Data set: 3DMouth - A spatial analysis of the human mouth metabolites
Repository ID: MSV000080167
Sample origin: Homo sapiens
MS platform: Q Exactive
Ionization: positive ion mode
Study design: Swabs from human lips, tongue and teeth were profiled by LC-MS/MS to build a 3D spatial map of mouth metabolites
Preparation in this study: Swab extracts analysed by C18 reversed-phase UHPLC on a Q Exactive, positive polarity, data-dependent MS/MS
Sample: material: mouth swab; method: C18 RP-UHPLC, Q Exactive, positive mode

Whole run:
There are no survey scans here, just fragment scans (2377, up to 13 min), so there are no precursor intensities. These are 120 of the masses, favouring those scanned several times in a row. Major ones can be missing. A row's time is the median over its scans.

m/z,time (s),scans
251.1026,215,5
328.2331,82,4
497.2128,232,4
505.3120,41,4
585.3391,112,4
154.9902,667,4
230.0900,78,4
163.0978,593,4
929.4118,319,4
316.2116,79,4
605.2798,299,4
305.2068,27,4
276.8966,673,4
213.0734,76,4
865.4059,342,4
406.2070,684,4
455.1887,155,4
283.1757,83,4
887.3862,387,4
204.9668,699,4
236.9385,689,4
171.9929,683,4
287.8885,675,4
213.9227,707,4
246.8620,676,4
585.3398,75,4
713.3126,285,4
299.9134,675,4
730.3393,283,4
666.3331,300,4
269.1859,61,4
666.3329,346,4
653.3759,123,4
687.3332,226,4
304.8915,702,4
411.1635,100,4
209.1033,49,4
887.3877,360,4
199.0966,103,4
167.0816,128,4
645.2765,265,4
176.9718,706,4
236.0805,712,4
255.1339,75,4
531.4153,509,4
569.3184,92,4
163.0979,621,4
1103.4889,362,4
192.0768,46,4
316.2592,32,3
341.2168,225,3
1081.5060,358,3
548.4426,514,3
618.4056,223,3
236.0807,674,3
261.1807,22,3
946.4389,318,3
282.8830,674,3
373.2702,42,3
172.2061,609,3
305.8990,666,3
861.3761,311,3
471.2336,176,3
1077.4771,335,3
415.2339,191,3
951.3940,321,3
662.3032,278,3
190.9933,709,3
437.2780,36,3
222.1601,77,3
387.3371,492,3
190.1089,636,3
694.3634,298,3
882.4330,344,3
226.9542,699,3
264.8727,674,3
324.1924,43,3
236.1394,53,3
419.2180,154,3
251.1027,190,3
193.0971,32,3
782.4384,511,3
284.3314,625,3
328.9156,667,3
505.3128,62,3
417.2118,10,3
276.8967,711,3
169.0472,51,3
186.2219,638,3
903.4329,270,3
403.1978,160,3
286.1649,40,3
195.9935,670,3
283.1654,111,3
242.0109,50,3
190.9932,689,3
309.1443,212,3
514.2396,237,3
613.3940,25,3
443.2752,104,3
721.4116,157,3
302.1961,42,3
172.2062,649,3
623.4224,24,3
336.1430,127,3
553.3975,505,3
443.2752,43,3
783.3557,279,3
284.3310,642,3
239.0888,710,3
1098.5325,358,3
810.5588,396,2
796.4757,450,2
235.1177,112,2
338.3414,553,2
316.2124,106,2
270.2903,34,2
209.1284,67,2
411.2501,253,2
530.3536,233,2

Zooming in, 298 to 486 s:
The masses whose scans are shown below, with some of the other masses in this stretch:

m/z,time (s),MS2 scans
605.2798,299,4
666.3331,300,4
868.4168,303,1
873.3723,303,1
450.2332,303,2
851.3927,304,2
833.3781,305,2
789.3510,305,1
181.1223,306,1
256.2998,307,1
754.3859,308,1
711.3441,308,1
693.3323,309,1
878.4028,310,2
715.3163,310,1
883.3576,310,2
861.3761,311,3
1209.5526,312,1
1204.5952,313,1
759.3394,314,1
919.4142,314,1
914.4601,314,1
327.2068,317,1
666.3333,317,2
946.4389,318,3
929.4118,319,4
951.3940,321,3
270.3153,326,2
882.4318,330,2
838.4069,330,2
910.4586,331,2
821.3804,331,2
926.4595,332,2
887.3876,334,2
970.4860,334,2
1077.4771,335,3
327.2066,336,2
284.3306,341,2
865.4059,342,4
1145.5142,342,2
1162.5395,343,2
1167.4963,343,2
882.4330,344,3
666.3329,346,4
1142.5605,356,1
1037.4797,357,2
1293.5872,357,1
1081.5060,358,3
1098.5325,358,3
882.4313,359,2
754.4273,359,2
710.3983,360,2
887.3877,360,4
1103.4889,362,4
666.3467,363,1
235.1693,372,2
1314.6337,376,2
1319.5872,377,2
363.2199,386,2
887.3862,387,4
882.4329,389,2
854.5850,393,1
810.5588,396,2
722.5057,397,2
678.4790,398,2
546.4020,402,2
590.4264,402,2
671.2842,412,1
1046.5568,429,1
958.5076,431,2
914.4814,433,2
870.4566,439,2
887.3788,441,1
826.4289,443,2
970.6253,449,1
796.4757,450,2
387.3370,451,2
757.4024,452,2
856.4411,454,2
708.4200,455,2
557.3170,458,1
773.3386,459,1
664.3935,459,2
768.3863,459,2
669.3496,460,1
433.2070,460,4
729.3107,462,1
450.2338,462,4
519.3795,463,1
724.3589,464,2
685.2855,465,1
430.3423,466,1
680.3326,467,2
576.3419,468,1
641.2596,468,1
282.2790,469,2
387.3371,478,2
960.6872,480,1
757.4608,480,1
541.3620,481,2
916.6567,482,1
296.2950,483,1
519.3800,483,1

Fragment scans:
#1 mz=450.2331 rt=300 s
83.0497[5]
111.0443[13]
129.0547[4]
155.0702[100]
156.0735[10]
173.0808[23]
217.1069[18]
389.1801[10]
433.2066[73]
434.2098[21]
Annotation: Likely 1,4,7,14,17,20-hexaoxacyclohexacosane-8,13,21,26-tetrone, O=C1CCCCC(=O)OCCOCCOC(=O)CCCCC(=O)OCCOCCO1 (C20H32O10, [M+NH4]+). Estimated probability 0.74. Likely class: Carboxylic acids and derivatives.
Annotated peaks:
- 83.0497 C5H7O+
- 111.0443 C6H7O2+
- 217.1069 C10H17O5+
- 389.1801 C18H29O9+ (loss of C2H7NO)
- 433.2066 C20H33O10+ (loss of NH3)
Ranked candidates for C20H32O10 [M+NH4]+:
- 1,4,7,14,17,20-hexaoxacyclohexacosane-8,13,21,26-tetrone, O=C1CCCCC(=O)OCCOCCOC(=O)CCCCC(=O)OCCOCCO1: 74%
- something else: 26%

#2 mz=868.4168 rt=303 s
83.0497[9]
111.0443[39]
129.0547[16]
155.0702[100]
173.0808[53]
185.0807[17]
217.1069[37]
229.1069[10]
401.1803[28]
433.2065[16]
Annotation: Ion formula probably C39H66NO20+. Estimated probability 0.85.
Annotated peaks:
- 83.0497 C5H7O+
- 111.0443 C6H7O2+
- 129.0547 C6H9O3+
- 185.0807 C9H13O4+
- 217.1069 C10H17O5+
- 229.1069 C11H17O5+
- 401.1803 C19H29O9+

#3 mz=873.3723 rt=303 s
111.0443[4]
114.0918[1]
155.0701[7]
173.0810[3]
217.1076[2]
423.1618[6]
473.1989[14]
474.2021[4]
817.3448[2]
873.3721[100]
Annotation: Ion formula probably C39H62NaO20+. Another ion of the same compound would help confirm this. Estimated probability 0.83.
Annotated peaks:
- 111.0443 C6H7O2+
- 217.1076 C10H17O5+
- 873.3721 precursor

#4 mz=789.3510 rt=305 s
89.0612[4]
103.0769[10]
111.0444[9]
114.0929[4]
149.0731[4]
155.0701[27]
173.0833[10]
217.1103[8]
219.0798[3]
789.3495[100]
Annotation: Fragments with one fitting formula: 114.0929 C6H12NO+, 103.0769 C5H11O2+, 89.0612 C4H9O2+. Formula: undetermined. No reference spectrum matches.

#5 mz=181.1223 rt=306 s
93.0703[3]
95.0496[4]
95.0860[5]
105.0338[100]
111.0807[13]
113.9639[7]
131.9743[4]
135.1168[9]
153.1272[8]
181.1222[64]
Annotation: Ion formula probably C11H17O2+. May be an in-source fragment. Some main peaks are unassigned, so the spectrum may be mixed.

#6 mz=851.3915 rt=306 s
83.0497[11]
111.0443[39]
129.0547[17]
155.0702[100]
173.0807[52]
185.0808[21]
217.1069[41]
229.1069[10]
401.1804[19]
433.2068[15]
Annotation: Ion formula probably C39H63O20+. Estimated probability 0.69.
Annotated peaks:
- 83.0497 C5H7O+
- 111.0443 C6H7O2+
- 129.0547 C6H9O3+
- 185.0808 C9H13O4+
- 217.1069 C10H17O5+
- 229.1069 C11H17O5+
- 401.1804 C19H29O9+
- 433.2068 C20H33O10+

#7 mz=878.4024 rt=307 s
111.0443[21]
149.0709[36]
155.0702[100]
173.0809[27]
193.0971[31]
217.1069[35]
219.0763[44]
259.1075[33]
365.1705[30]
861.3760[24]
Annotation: Ion formula probably C41H60N5O16+. Estimated probability 0.58.
Annotated peaks:
- 111.0443 C6H7O2+
- 149.0709 C8H9N2O+
- 193.0971 C10H13N2O2+
- 217.1069 C10H17O5+
- 219.0763 C11H11N2O3+
- 259.1075 C14H15N2O3+
- 861.3760 C41H57N4O16+ (loss of NH3)

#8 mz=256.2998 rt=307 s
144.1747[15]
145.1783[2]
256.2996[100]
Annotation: The ion is C17H38N+. Estimated probability 1.00. Likely class: Organonitrogen compounds.
Annotated peaks:
- 144.1747 C9H22N+
- 256.2996 precursor

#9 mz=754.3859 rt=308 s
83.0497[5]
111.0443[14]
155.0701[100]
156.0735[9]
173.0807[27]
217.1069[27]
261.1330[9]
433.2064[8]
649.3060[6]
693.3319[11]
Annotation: Likely formula C34H56O17 ([M+NH4]+, ion C34H60NO17+). Estimated probability 0.84.
Annotated peaks:
- 83.0497 C5H7O+
- 111.0443 C6H7O2+
- 217.1069 C10H17O5+
- 261.1330 C12H21O6+
- 433.2064 C20H33O10+
- 649.3060 C30H49O15+
- 693.3319 C32H53O16+ (loss of C2H7NO)

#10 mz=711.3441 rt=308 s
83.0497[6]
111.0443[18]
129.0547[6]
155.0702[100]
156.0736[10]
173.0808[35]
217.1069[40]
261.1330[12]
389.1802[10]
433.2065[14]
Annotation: Ion formula probably C32H55O17+. Estimated probability 0.55.
Annotated peaks:
- 83.0497 C5H7O+
- 111.0443 C6H7O2+
- 129.0547 C6H9O3+
- 217.1069 C10H17O5+
- 261.1330 C12H21O6+
- 389.1802 C18H29O9+
- 433.2065 C20H33O10+

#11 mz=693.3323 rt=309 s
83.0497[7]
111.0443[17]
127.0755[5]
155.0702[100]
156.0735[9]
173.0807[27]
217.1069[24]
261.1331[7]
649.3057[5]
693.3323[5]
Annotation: Likely formula C32H52O16 ([M+H]+, ion C32H53O16+). Estimated probability 0.77.
Annotated peaks:
- 83.0497 C5H7O+
- 111.0443 C6H7O2+
- 127.0755 C7H11O2+
- 217.1069 C10H17O5+
- 261.1331 C12H21O6+
- 649.3057 C30H49O15+ (loss of C2H4O)
- 693.3323 precursor

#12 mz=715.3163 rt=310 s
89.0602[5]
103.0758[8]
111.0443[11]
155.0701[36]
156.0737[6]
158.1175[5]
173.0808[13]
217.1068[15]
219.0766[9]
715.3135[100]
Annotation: Appears at about the same time as scan 11, and the two masses fit one molecule, C32H52O16, as [M+H]+ there and [M+Na]+ here. The ion is then C32H52NaO16+.
Annotated peaks:
- 89.0602 C4H9O2+
- 103.0758 C5H11O2+
- 111.0443 C6H7O2+
- 715.3135 precursor

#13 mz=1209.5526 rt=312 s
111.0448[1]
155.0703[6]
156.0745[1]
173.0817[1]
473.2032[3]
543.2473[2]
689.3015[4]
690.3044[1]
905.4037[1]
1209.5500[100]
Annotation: Likely formula C54H90O28 ([M+Na]+, ion C54H90NaO28+). Another ion of the same compound would help confirm this. Estimated probability 0.71.
Annotated peaks:
- 111.0448 C6H7O2+
- 1209.5500 precursor

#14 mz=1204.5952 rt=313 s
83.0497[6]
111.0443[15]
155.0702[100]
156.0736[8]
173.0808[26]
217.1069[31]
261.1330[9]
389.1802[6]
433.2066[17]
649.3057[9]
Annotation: Appears at about the same time as scan 13, and the two masses fit one molecule, C54H90O28, as [M+Na]+ there and [M+NH4]+ here. The ion is then C54H94NO28+.
Annotated peaks:
- 83.0497 C5H7O+
- 111.0443 C6H7O2+
- 217.1069 C10H17O5+
- 261.1330 C12H21O6+
- 389.1802 C18H29O9+

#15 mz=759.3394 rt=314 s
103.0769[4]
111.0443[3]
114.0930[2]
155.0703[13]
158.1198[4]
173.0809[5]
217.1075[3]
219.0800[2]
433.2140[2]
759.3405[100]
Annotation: Likely formula C34H56O17 ([M+Na]+, ion C34H56NaO17+). Another ion of the same compound would help confirm this. Estimated probability 0.75.
Annotated peaks:
- 103.0769 C5H11O2+
- 111.0443 C6H7O2+
- 759.3405 precursor

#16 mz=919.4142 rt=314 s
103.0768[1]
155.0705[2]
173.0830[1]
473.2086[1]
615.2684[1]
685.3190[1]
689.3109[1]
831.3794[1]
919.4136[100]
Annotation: Likely formula C41H68O21 ([M+Na]+, ion C41H68NaO21+). Another ion of the same compound would help confirm this. Estimated probability 0.83.
Annotated peaks:
- 103.0768 C5H11O2+
- 685.3190 C26H53O20+
- 689.3109 C25H53O21+
- 919.4136 precursor

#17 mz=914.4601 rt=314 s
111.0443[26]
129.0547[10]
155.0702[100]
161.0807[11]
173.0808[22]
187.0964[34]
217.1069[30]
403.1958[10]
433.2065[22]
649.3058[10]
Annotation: Appears at about the same time as scan 16, and the two masses fit one molecule, C41H68O21, as [M+Na]+ there and [M+NH4]+ here. That would make the ion C41H72NO21+.
Annotated peaks:
- 111.0443 C6H7O2+
- 129.0547 C6H9O3+
- 161.0807 C7H13O4+
- 187.0964 C9H15O4+
- 217.1069 C10H17O5+
- 403.1958 C19H31O9+
- 649.3058 C30H49O15+

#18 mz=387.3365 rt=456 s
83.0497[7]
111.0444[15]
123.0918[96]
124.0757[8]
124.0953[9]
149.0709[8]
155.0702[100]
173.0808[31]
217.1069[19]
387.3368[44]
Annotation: Likely formula C25H42N2O ([M+H]+, ion C25H43N2O+). Some main peaks are unassigned, so the spectrum may be mixed.

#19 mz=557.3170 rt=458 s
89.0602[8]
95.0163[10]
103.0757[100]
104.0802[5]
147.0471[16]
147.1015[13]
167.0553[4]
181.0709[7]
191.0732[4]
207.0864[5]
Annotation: Fragments with one fitting formula: 89.0602 C4H9O2+. Candidate ion formulas, none certain: C29H49O8S+ 0.21. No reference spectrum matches.

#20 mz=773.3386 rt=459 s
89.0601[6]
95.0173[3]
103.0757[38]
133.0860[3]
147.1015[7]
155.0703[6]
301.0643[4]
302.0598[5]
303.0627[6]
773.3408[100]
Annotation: Fragments with one fitting formula: 89.0601 C4H9O2+. Formula: undetermined. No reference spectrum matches.

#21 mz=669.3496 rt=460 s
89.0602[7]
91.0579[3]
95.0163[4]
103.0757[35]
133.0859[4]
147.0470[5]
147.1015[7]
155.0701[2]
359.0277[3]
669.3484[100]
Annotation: Ion formula probably C29H58KO14+. Estimated probability 0.66.
Annotated peaks:
- 89.0602 C4H9O2+
- 103.0757 C5H11O2+
- 133.0859 C6H13O3+
- 147.1015 C7H15O3+
- 669.3484 precursor
Ranked candidates for C29H58O14 [M+K]+:
- COCCOCCOCCOCCOCCOCCOCCOCCOCCOCCOCCOCC(=O)OC(C)(C)C: 7%
- C=COCCOCCOCCOCCOCCOCCOCCOCCOCCOCCOCCOCCOCCOC: 7%
- COCCOCCOCCOCCOCCOCCOCCOCCOCCOCCOCCOCCOC(=O)C(C)C: 3%
- something else: 83%

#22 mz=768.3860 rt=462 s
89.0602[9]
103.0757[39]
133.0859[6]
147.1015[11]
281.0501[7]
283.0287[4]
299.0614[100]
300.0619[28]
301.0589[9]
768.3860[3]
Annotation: Reads as siloxane background ion. Estimated probability 0.95.

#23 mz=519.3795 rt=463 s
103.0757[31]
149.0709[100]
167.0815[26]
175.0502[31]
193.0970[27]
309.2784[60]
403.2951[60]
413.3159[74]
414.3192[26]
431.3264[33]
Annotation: Candidate ion formulas, none certain: C30H51N2O5+ 0.25. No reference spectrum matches.

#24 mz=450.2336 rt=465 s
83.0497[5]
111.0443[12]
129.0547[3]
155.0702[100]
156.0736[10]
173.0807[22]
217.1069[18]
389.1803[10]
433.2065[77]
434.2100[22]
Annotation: Likely 1,4,7,14,17,20-hexaoxacyclohexacosane-8,13,21,26-tetrone, O=C1CCCCC(=O)OCCOCCOC(=O)CCCCC(=O)OCCOCCO1 (C20H32O10, [M+NH4]+). Estimated probability 0.74. Likely class: Carboxylic acids and derivatives.
Annotated peaks:
- 83.0497 C5H7O+
- 111.0443 C6H7O2+
- 217.1069 C10H17O5+
- 389.1803 C18H29O9+ (loss of C2H7NO)
- 433.2065 C20H33O10+ (loss of NH3)
Ranked candidates for C20H32O10 [M+NH4]+:
- 1,4,7,14,17,20-hexaoxacyclohexacosane-8,13,21,26-tetrone, O=C1CCCCC(=O)OCCOCCOC(=O)CCCCC(=O)OCCOCCO1: 74%
- something else: 26%

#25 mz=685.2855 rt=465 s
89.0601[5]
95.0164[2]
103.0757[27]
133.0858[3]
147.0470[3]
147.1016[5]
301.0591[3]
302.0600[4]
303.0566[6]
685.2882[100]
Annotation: Fragments with one fitting formula: 89.0601 C4H9O2+. Formula: undetermined. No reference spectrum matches.

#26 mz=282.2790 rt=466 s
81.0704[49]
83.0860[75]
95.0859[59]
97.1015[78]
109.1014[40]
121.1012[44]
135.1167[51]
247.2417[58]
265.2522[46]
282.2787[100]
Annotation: A weak lead: FA 18:1 amide, C18H35NO, [M+H]+. Estimated probability 0.52.
Annotated peaks:
- 81.0704 C6H9+
- 83.0860 C6H11+
- 95.0859 C7H11+
- 97.1015 C7H13+
- 109.1014 C8H13+
- 121.1012 C9H13+
- 135.1167 C10H15+
- 247.2417 C18H31+ (loss of H2O + NH3)
- 265.2522 C18H33O+ (loss of NH3)
- 282.2787 precursor

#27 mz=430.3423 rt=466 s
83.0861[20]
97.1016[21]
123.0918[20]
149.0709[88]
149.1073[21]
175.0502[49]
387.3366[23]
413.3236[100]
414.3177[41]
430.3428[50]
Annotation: Likely formula C26H43N3O2 ([M+H]+, ion C26H44N3O2+). Estimated probability 0.77.
Annotated peaks:
- 83.0861 C6H11+
- 97.1016 C7H13+
- 123.0918 C7H11N2+
- 149.0709 C8H9N2O+
- 149.1073 C9H13N2+
- 175.0502 C9H7N2O2+
- 387.3366 C25H43N2O+ (loss of HNCO)
- 430.3428 precursor

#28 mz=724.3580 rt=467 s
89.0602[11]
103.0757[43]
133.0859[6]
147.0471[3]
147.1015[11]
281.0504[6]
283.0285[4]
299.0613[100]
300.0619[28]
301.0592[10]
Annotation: Reads as siloxane background ion. Estimated probability 0.95.

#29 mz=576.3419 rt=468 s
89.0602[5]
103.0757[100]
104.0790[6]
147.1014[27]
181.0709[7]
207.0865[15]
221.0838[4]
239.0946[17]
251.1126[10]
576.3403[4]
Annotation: Fragments with one fitting formula: 89.0602 C4H9O2+. Candidate ion formulas, none certain: C28H50NO11+ 0.24. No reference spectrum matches.

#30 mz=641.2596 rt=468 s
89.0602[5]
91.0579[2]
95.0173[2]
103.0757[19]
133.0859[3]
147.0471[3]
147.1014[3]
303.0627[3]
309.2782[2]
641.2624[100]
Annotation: Fragments with one fitting formula: 89.0602 C4H9O2+. Formula: undetermined. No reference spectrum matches.

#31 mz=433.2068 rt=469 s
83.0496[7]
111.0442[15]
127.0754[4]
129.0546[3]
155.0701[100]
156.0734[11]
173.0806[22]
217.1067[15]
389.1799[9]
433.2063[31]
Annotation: Tentatively 1,4,7,14,17,20-hexaoxacyclohexacosane-8,13,21,26-tetrone, O=C1CCCCC(=O)OCCOCCOC(=O)CCCCC(=O)OCCOCCO1 (C20H32O10, [M+H]+). Estimated probability 0.67. Likely class: Carboxylic acids and derivatives.
Annotated peaks:
- 83.0496 C5H7O+
- 111.0442 C6H7O2+
- 127.0754 C7H11O2+
- 217.1067 C10H17O5+
- 389.1799 C18H29O9+ (loss of C2H4O)
- 433.2063 precursor
Ranked candidates for C20H32O10 [M+H]+:
- 1,4,7,14,17,20-hexaoxacyclohexacosane-8,13,21,26-tetrone, O=C1CCCCC(=O)OCCOCCOC(=O)CCCCC(=O)OCCOCCO1: 67%
- something else: 33%

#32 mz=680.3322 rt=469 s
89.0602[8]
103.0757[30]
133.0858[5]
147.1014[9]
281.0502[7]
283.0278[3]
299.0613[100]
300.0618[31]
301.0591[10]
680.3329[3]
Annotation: Reads as siloxane background ion. Estimated probability 0.95.

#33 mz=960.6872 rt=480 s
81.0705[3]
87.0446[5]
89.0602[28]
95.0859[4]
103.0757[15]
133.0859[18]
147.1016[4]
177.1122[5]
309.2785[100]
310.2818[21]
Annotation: Fragments with one fitting formula: 89.0602 C4H9O2+, 87.0446 C4H7O2+. Formula: undetermined. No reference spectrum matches.

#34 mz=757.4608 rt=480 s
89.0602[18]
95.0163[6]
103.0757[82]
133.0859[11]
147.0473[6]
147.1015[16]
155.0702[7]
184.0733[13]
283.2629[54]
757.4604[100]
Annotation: Fragments with one fitting formula: 89.0602 C4H9O2+. Formula: undetermined. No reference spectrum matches.

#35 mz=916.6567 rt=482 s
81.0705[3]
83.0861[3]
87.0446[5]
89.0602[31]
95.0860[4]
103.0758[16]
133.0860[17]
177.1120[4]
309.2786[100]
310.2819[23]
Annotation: Likely CCCCCCCCC=CCCCCCCCC(=O)OCCOCCOCCOCCOCCOCCOCCOCCOCCOCCOCCOCCOCCOCCO or a close isomer (C46H90O16, [M+NH4]+). Estimated probability 0.73.
Annotated peaks:
- 87.0446 C4H7O2+
- 89.0602 C4H9O2+
- 103.0758 C5H11O2+
- 133.0860 C6H13O3+
- 177.1120 C8H17O4+
- 309.2786 C20H37O2+

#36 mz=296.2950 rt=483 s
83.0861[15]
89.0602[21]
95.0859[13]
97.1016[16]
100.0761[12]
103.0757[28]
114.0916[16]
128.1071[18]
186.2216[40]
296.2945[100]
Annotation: Likely formula C19H37NO ([M+H]+, ion C19H38NO+). Estimated probability 0.83.
Annotated peaks:
- 83.0861 C6H11+
- 95.0859 C7H11+
- 97.1016 C7H13+
- 100.0761 C5H10NO+
- 114.0916 C6H12NO+
- 128.1071 C7H14NO+
- 186.2216 C12H28N+
- 296.2945 precursor

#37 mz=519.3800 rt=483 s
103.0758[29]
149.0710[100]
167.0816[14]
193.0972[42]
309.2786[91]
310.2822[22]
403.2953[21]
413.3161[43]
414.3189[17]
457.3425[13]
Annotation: Candidate ion formulas, none certain: C30H51N2O5+ 0.38. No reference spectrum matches.

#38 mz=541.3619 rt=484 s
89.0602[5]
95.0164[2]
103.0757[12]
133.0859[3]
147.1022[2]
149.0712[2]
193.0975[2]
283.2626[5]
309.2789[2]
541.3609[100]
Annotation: Fragments with one fitting formula: 89.0602 C4H9O2+. Formula: undetermined. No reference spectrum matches.

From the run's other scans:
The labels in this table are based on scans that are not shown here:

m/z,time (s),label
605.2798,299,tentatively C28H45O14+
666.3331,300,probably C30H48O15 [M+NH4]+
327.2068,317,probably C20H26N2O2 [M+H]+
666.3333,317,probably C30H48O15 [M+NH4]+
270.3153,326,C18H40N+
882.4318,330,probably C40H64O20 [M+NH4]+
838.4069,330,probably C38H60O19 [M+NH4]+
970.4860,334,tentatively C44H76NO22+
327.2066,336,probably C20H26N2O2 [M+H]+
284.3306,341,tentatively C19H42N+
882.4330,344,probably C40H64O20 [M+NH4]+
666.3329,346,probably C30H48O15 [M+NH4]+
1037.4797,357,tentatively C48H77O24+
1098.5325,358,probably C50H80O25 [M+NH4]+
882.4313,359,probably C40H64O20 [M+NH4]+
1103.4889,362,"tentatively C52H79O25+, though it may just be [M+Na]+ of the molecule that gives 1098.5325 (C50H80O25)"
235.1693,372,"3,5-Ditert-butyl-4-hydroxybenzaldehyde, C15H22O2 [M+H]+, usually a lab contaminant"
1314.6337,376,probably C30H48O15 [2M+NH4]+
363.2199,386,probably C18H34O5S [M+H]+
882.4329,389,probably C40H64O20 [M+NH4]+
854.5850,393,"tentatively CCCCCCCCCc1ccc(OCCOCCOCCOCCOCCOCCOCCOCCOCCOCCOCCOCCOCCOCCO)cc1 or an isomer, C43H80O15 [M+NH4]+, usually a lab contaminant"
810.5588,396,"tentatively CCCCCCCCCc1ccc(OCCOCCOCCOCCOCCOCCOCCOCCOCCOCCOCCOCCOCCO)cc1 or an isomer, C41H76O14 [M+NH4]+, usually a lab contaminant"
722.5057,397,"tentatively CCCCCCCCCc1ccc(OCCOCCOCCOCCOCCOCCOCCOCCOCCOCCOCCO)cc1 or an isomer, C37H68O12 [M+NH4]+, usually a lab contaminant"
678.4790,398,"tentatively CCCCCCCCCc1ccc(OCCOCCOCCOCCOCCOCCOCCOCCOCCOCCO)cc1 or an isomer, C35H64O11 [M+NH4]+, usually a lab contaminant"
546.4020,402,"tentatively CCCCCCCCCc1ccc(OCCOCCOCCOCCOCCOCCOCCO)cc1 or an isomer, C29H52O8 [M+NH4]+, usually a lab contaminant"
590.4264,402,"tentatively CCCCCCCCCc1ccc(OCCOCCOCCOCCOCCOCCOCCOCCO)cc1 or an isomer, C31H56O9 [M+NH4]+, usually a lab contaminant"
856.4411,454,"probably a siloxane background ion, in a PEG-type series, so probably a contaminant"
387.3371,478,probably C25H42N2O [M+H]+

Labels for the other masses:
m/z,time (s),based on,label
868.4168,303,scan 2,tentatively C39H66NO20+
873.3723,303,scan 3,tentatively C39H62NaO20+
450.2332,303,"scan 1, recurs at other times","likely 1,4,7,14,17,20-hexaoxacyclohexacosane-8,13,21,26-tetrone, C20H32O10 [M+NH4]+, usually a lab contaminant (perhaps background, or a peak's tail)"
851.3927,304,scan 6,tentatively C39H63O20+
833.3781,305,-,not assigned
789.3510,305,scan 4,not assigned
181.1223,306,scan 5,tentatively C11H17O2+ (the spectrum may be mixed)
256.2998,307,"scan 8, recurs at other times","C17H38N+ (perhaps background, or a peak's tail)"
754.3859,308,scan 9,probably C34H56O17 [M+NH4]+
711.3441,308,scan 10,tentatively C32H55O17+
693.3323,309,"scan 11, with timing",probably [M+H]+ of the molecule that gives 715.3163 (C32H52O16)
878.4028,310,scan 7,tentatively C41H60N5O16+
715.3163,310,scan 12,probably C32H52O16 [M+Na]+
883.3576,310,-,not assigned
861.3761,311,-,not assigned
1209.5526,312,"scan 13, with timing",probably [M+Na]+ of the molecule that gives 1204.5952 (C54H90O28)
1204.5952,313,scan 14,probably C54H90O28 [M+NH4]+
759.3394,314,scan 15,probably C34H56O17 [M+Na]+
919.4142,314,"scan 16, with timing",probably [M+Na]+ of the molecule that gives 914.4601 (C41H68O21)
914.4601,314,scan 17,probably C41H68O21 [M+NH4]+
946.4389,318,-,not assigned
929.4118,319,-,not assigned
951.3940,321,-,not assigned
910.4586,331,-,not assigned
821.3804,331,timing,probably [M+H]+ of the molecule that gives 838.4069 (C38H60O19)
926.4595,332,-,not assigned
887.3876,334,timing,probably [M+Na]+ of the molecule that gives 882.4318 (C40H64O20)
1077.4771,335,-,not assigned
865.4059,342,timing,probably [M+H]+ of the molecule that gives 882.4330 (C40H64O20)
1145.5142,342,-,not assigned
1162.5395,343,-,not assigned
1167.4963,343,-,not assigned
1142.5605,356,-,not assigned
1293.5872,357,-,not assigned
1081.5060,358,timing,probably [M+H]+ of the molecule that gives 1098.5325 (C50H80O25)
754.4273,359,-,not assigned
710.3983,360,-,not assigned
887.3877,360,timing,probably [M+Na]+ of the molecule that gives 882.4313 (C40H64O20)
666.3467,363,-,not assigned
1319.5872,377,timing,probably [2M+Na]+ of the molecule that gives 1314.6337 (C30H48O15)
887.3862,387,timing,probably [M+Na]+ of the molecule that gives 882.4329 (C40H64O20)
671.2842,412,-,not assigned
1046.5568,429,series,"probably a PEG-type polymer or detergent, one of a series 44.026 Da apart in neutral mass"
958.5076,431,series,"probably a PEG-type polymer or detergent, one of a series 44.026 Da apart in neutral mass"
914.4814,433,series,"probably a PEG-type polymer or detergent, one of a series 44.026 Da apart in neutral mass"
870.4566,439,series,"probably a PEG-type polymer or detergent, one of a series 44.026 Da apart in neutral mass"
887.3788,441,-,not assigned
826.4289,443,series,"probably a PEG-type polymer or detergent, one of a series 44.026 Da apart in neutral mass"
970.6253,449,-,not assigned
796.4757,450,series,"probably a PEG-type polymer or detergent, one of a series 44.026 Da apart in neutral mass"
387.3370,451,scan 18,probably C25H42N2O [M+H]+ (the spectrum may be mixed)
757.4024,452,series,"probably a PEG-type polymer or detergent, one of a series 44.026 Da apart in neutral mass"
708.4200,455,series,"probably a PEG-type polymer or detergent, one of a series 44.026 Da apart in neutral mass"
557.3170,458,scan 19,not assigned
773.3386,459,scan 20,not assigned
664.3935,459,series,"probably a PEG-type polymer or detergent, one of a series 44.026 Da apart in neutral mass"
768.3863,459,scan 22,"probably a siloxane background ion, in a PEG-type series, so probably a contaminant"
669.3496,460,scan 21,"tentatively C29H58KO14+, in a PEG-type series, so probably a contaminant"
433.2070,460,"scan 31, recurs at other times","tentatively 1,4,7,14,17,20-hexaoxacyclohexacosane-8,13,21,26-tetrone, C20H32O10 [M+H]+, usually a lab contaminant (perhaps background, or a peak's tail)"
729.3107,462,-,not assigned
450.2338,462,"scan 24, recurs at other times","likely 1,4,7,14,17,20-hexaoxacyclohexacosane-8,13,21,26-tetrone, C20H32O10 [M+NH4]+, usually a lab contaminant (perhaps background, or a peak's tail)"
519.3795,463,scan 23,not assigned
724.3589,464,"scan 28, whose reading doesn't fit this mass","probably a PEG-type polymer or detergent, one of a series 44.026 Da apart in neutral mass"
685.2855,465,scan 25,not assigned
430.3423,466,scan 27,probably C26H43N3O2 [M+H]+
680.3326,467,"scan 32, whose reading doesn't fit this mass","probably a PEG-type polymer or detergent, one of a series 44.026 Da apart in neutral mass"
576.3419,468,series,"probably a PEG-type polymer or detergent, one of a series 44.026 Da apart in neutral mass"
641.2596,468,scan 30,not assigned
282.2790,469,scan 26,"tentatively FA 18:1 amide, C18H35NO [M+H]+, usually a lab contaminant"
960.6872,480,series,"probably a PEG-type polymer or detergent, one of a series 44.026 Da apart in neutral mass"
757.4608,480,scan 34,not assigned
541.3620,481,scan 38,not assigned
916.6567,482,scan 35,"likely CCCCCCCCC=CCCCCCCCC(=O)OCCOCCOCCOCCOCCOCCOCCOCCOCCOCCOCCOCCOCCOCCO or an isomer, C46H90O16 [M+NH4]+, usually a lab contaminant"
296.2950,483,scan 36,probably C19H37NO [M+H]+
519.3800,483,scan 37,not assigned

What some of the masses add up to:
- At 310 s, 2 masses probably come from one molecule, C32H52O16: 715.3163 [M+Na]+ and 693.3323 [M+H]+.
- At 313 s, 2 masses probably come from one molecule, C54H90O28: 1204.5952 [M+NH4]+ and 1209.5526 [M+Na]+.
- At 314 s, 2 masses probably come from one molecule, C41H68O21: 914.4601 [M+NH4]+ and 919.4142 [M+Na]+.
- At 330 s, 2 masses probably come from one molecule, C40H64O20: 882.4318 [M+NH4]+ and 887.3876 [M+Na]+.
- At 330 s, 2 masses probably come from one molecule, C38H60O19: 838.4069 [M+NH4]+ and 821.3804 [M+H]+.
- At 344 s, 2 masses probably come from one molecule, C40H64O20: 882.4330 [M+NH4]+ and 865.4059 [M+H]+.
- At 358 s, 2 masses probably come from one molecule, C50H80O25: 1098.5325 [M+NH4]+ and 1081.5060 [M+H]+.
- At 359 s, 2 masses probably come from one molecule, C40H64O20: 882.4313 [M+NH4]+ and 887.3877 [M+Na]+.
- At 376 s, 2 masses probably come from one molecule, C30H48O15: 1314.6337 [2M+NH4]+ and 1319.5872 [2M+Na]+.
- At 389 s, 2 masses probably come from one molecule, C40H64O20: 882.4329 [M+NH4]+ and 887.3862 [M+Na]+.